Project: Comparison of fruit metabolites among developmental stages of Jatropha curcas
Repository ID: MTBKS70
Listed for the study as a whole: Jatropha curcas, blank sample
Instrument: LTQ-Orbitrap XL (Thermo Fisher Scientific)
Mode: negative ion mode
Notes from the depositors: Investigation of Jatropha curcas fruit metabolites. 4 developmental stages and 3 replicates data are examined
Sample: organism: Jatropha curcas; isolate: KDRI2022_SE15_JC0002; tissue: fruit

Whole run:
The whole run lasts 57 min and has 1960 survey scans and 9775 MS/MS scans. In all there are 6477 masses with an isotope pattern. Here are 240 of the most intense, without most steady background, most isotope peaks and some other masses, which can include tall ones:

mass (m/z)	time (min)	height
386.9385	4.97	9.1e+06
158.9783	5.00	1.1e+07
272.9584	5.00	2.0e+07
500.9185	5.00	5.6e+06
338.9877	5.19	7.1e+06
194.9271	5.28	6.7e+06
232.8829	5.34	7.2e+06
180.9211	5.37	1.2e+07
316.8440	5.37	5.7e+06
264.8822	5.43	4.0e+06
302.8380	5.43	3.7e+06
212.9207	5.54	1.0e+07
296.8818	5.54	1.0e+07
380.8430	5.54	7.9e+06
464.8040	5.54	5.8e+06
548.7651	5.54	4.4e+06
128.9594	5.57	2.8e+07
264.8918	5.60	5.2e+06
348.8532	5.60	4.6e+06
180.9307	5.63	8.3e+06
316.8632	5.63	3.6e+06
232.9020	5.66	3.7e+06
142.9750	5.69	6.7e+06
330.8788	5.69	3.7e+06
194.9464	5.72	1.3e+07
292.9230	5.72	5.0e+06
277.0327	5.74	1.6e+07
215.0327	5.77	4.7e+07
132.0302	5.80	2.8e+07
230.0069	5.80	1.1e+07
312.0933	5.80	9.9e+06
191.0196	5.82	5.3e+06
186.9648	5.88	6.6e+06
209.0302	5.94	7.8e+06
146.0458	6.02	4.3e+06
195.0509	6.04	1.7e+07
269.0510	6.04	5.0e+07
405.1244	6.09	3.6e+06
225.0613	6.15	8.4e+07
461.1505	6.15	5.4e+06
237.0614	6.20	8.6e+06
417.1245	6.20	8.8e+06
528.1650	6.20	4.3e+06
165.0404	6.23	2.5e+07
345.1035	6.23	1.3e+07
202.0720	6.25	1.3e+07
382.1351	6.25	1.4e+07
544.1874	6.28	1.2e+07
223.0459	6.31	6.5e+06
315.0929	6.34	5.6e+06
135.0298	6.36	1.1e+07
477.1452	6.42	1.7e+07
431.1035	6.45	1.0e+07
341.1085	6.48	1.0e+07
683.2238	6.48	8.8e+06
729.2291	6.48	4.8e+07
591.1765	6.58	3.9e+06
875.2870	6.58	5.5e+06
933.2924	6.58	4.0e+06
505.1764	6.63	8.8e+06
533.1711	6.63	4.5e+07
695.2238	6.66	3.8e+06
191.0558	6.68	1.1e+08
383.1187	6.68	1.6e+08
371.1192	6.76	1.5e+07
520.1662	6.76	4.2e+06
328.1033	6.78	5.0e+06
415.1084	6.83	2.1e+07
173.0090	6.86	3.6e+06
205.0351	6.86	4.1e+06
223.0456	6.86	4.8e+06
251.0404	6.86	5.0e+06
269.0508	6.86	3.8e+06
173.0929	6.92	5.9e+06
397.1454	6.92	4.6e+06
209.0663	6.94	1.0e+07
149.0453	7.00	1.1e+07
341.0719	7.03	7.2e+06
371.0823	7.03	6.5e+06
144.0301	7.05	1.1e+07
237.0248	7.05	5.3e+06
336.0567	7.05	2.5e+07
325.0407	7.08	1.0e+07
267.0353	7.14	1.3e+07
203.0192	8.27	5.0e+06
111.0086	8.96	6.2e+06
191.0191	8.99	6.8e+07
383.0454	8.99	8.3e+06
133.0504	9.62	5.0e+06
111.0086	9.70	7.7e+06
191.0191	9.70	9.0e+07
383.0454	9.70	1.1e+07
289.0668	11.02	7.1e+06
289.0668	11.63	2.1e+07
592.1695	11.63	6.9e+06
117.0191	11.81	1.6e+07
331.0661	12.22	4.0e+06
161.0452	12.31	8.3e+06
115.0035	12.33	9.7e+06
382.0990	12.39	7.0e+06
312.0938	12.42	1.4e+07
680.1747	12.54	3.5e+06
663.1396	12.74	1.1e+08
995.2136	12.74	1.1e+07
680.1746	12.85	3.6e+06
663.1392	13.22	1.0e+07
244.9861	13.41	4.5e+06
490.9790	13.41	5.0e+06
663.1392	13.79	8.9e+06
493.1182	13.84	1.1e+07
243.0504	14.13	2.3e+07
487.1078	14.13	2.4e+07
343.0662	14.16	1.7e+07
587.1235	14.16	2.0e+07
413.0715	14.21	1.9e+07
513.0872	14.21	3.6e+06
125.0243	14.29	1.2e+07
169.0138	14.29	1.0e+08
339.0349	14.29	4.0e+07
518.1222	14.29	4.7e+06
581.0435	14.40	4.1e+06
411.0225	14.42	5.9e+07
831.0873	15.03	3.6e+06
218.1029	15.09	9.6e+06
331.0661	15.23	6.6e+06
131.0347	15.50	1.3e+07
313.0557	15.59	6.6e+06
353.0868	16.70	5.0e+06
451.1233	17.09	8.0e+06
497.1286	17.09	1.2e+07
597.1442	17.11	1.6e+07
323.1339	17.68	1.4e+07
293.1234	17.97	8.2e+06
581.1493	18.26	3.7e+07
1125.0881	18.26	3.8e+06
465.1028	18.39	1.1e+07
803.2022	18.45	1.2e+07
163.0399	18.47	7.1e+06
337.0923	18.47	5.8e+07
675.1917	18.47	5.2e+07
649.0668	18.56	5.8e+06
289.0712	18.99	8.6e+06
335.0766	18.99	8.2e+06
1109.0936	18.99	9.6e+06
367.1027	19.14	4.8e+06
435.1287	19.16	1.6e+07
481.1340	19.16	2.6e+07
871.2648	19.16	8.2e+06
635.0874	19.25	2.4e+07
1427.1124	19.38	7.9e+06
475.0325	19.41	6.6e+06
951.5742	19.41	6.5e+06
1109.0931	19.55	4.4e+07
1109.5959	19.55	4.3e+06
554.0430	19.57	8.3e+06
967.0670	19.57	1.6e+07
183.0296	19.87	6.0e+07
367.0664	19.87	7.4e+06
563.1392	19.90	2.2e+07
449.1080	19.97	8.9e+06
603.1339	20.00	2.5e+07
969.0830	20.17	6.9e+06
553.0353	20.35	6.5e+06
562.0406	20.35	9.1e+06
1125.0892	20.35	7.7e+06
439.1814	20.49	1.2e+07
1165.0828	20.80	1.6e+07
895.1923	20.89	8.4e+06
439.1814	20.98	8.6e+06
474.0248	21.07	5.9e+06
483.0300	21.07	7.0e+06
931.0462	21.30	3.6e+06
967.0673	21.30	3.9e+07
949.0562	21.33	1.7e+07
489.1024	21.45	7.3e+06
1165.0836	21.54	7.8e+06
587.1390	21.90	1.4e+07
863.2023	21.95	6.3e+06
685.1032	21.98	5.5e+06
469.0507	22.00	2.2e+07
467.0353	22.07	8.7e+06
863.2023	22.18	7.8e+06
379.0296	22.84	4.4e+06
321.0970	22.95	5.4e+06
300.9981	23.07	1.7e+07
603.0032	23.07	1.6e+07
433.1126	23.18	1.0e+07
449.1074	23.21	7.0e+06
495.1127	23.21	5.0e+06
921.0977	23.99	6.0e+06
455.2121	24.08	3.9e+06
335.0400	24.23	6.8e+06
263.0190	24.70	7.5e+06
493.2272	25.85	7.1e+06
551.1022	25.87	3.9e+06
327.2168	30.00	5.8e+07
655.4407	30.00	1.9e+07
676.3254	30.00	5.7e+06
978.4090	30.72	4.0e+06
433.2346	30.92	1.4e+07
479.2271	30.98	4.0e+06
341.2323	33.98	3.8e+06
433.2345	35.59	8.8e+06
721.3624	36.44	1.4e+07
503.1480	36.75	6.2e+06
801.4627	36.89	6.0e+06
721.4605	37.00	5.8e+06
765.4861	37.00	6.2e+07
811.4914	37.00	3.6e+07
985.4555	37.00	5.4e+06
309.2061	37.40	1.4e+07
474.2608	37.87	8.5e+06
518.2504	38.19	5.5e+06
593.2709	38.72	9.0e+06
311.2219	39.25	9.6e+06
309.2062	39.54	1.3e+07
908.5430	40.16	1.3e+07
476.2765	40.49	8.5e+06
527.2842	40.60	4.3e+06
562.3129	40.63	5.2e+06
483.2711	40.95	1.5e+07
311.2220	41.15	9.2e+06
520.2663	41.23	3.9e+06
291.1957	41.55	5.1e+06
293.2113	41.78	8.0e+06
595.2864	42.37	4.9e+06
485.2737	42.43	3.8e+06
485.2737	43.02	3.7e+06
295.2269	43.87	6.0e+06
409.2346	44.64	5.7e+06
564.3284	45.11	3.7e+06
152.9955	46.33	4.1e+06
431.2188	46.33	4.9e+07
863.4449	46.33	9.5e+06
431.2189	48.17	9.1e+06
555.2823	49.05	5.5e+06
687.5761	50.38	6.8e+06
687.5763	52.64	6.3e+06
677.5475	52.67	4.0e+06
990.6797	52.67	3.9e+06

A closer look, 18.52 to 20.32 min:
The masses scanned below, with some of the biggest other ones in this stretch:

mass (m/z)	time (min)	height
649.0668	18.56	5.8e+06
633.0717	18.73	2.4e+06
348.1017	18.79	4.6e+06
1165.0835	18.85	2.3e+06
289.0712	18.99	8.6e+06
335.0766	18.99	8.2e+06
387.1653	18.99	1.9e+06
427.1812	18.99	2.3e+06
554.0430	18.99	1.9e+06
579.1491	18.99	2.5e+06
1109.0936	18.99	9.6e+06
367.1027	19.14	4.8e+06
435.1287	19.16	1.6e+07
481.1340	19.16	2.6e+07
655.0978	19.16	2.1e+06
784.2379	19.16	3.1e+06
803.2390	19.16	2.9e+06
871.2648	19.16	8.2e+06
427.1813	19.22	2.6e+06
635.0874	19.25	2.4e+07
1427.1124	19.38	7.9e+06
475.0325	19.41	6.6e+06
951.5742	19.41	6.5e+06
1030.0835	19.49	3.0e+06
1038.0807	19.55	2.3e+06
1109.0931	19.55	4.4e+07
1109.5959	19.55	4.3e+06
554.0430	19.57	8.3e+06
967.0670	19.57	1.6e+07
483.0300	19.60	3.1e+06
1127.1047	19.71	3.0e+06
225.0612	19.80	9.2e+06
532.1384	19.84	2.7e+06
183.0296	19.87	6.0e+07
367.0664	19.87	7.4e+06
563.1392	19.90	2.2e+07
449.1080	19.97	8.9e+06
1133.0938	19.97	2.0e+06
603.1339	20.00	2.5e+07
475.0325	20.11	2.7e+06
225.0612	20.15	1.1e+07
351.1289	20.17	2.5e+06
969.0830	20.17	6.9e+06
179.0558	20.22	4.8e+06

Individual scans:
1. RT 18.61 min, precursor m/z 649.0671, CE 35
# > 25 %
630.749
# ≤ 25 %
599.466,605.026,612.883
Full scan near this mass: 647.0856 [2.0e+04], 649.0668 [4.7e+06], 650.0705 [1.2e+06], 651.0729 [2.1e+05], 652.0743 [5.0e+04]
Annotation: Reads as inorganic or metal-containing ion. Estimated probability 0.65.

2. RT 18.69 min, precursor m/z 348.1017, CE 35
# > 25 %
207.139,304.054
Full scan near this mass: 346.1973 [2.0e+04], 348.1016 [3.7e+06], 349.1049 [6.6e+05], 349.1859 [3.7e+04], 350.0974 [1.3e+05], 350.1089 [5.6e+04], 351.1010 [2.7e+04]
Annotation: Best ion formula, uncertain: C16H18N3O4S-. This scan alone may not settle the call.

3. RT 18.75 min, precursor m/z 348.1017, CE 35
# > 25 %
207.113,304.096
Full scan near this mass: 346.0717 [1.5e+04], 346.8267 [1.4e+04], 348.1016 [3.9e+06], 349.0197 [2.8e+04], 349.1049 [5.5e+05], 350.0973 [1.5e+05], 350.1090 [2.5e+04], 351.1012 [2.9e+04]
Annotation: Tentatively Ampicillin, CC1(C)SC2C(NC(=O)C(N)c3ccccc3)C(=O)N2C1C(=O)O or a related isomer (C16H19N3O4S, [M-H]-). This scan alone may not settle the call. Estimated probability 0.56.
Fragment ions: 207.113 C11H15N2O2- loss of C5H3NO2S

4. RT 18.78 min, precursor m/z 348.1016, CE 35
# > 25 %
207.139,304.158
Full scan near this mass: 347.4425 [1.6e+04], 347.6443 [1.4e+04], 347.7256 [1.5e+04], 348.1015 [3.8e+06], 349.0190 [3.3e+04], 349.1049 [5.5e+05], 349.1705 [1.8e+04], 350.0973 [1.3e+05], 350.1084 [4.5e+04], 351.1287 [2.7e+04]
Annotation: Best ion formula, uncertain: C16H18N3O4S-. This scan alone may not settle the call.

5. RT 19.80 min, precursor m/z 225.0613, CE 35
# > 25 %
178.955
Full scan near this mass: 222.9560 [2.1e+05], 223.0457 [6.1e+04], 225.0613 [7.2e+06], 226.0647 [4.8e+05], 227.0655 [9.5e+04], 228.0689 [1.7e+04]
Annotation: Best ion formula, uncertain: C7H13O8-. This scan alone may not settle the call. Much of the strong signal is not assigned to this ion.

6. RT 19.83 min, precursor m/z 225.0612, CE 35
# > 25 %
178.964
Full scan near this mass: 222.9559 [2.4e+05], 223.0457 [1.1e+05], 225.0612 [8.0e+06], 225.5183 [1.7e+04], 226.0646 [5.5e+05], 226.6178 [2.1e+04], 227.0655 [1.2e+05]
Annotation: Best ion formula, uncertain: C7H13O8-. This scan alone may not settle the call. Much of the strong signal is not assigned to this ion.

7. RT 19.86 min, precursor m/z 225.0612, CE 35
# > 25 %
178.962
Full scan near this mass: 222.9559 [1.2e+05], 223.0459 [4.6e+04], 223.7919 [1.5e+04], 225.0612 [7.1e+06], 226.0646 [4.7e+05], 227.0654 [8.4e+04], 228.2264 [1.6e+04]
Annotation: Best ion formula, uncertain: C7H13O8-. This scan alone may not settle the call. Much of the strong signal is not assigned to this ion.

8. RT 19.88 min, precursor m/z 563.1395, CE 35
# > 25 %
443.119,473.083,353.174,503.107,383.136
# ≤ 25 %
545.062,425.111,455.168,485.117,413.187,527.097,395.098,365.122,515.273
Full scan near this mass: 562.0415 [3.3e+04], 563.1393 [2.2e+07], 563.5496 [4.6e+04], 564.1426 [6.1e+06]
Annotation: Composition C26H27O14-; not identified further. This scan alone may not settle the call. Estimated probability 0.94.
Fragment ions: 443.119 C19H23O12- loss of C7H4O2; 425.111 C19H21O11- loss of C7H6O3; 383.136 C18H23O9- loss of C8H4O5; 353.174 C22H25O4-

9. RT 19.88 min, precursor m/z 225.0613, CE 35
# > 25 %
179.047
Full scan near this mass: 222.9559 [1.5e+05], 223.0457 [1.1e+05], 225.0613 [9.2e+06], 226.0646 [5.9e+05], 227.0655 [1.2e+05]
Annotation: Best ion formula, uncertain: C7H13O8-. This scan alone may not settle the call. Much of the strong signal is not assigned to this ion.

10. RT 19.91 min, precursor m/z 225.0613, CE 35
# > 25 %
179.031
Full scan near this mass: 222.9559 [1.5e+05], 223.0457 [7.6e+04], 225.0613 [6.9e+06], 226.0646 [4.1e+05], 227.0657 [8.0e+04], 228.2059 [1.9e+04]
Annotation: Best ion formula, uncertain: C7H13O8-. This scan alone may not settle the call. Much of the strong signal is not assigned to this ion.

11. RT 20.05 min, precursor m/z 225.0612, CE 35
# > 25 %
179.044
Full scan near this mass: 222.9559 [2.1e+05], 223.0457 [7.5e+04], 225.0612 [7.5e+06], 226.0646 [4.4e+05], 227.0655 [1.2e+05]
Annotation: Best ion formula, uncertain: C7H13O8-. This scan alone may not settle the call. Much of the strong signal is not assigned to this ion.

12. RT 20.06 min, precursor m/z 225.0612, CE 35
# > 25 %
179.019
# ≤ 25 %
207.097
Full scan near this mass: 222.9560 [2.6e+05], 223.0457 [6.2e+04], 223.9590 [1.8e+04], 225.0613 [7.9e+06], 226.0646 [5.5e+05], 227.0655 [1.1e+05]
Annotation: Best ion formula, uncertain: C7H13O8-. This scan alone may not settle the call. Estimated probability 0.88.
Fragment ions: 179.019 C5H7O7- loss of C2H6O

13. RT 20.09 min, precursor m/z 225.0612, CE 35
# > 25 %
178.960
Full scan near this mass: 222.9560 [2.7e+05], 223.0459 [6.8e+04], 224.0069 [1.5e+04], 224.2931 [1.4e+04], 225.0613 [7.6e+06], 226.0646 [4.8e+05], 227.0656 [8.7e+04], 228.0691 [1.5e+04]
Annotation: Best ion formula, uncertain: C7H13O8-. This scan alone may not settle the call. Much of the strong signal is not assigned to this ion.

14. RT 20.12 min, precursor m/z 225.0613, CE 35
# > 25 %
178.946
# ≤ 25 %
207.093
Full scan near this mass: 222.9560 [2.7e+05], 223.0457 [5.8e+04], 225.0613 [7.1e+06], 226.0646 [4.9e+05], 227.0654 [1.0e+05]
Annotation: Best ion formula, uncertain: C7H13O8-. This scan alone may not settle the call. Much of the strong signal is not assigned to this ion.

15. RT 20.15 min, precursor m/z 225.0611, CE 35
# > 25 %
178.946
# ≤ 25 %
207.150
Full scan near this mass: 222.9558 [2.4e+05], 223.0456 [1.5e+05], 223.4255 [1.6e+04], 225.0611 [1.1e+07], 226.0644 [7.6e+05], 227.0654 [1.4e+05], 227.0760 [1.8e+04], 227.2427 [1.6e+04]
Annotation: Best ion formula, uncertain: C7H13O8-. Much of the strong signal is not assigned to this ion.

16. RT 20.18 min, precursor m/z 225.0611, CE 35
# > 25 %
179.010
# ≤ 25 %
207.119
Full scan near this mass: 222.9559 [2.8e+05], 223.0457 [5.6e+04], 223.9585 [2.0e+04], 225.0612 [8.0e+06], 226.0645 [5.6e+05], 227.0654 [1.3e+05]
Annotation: Best ion formula, uncertain: C7H13O8-. This scan alone may not settle the call. Much of the strong signal is not assigned to this ion.

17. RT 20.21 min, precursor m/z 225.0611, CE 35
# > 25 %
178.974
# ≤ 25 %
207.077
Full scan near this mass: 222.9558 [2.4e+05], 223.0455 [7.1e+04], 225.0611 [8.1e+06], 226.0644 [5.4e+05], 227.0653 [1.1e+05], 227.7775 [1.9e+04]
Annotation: Best ion formula, uncertain: C7H13O8-. This scan alone may not settle the call. Much of the strong signal is not assigned to this ion.

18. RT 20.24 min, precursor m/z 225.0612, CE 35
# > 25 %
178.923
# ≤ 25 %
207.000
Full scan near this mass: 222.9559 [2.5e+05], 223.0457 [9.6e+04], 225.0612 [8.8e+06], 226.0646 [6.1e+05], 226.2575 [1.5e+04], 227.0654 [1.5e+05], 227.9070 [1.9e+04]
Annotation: Best ion formula, uncertain: C7H13O8-. This scan alone may not settle the call. Much of the strong signal is not assigned to this ion.

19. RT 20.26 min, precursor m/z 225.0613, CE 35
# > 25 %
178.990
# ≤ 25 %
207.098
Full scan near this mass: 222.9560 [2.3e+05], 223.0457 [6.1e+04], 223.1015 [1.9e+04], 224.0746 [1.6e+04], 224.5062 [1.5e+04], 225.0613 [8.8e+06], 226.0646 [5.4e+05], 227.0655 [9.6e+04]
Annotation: Best ion formula, uncertain: C7H13O8-. This scan alone may not settle the call. Much of the strong signal is not assigned to this ion.

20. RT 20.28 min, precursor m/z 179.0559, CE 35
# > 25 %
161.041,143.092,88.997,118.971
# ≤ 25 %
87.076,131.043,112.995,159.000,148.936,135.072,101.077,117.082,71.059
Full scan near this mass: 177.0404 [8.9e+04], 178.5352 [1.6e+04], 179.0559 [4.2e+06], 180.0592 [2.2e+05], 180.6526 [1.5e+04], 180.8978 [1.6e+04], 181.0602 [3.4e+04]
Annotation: Best ion formula, uncertain: C6H11O6-. This ion alone may not settle the call. Much of the strong signal is not assigned to this ion.

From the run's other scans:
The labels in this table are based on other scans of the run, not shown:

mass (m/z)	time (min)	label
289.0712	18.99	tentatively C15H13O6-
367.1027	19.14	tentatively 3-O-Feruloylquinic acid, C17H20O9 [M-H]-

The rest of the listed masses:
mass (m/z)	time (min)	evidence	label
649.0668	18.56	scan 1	probably an inorganic or metal-containing ion
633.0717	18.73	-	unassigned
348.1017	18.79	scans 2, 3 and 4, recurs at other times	tentatively Ampicillin or an isomer, C16H19N3O4S [M-H]- (perhaps background, or a peak's tail)
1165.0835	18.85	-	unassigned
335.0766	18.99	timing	probably [M+HCOO]- of the molecule that gives 289.0712 (tentatively C15H14O6)
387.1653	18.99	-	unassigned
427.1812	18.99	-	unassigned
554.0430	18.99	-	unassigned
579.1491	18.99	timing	probably [2M-H]- of the molecule that gives 289.0712 (tentatively C15H14O6)
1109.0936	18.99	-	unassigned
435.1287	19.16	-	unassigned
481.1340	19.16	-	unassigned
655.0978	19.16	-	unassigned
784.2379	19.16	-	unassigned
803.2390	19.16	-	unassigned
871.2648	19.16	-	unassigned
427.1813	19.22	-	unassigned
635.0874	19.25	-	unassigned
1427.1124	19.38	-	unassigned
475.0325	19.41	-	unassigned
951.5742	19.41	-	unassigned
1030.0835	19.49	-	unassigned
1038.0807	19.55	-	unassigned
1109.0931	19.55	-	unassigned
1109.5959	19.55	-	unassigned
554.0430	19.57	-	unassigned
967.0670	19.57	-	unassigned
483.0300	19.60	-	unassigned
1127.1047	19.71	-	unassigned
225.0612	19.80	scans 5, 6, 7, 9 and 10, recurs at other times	tentatively C7H13O8- (the spectrum may be mixed) (perhaps background, or a peak's tail)
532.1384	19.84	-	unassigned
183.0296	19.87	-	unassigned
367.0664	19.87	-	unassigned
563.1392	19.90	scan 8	probably C26H27O14-
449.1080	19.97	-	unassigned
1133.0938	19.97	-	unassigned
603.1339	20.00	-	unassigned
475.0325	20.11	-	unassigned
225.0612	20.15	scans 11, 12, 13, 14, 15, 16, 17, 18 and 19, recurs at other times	tentatively C7H13O8- (the spectrum may be mixed) (perhaps background, or a peak's tail)
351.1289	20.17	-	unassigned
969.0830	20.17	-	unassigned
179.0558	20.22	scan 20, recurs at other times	tentatively C6H11O6- (the spectrum may be mixed) (perhaps background, or a peak's tail)

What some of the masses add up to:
- At 18.99 min, 3 masses probably come from one molecule, C15H14O6: 289.0712 [M-H]-, 335.0766 [M+HCOO]- and 579.1491 [2M-H]-.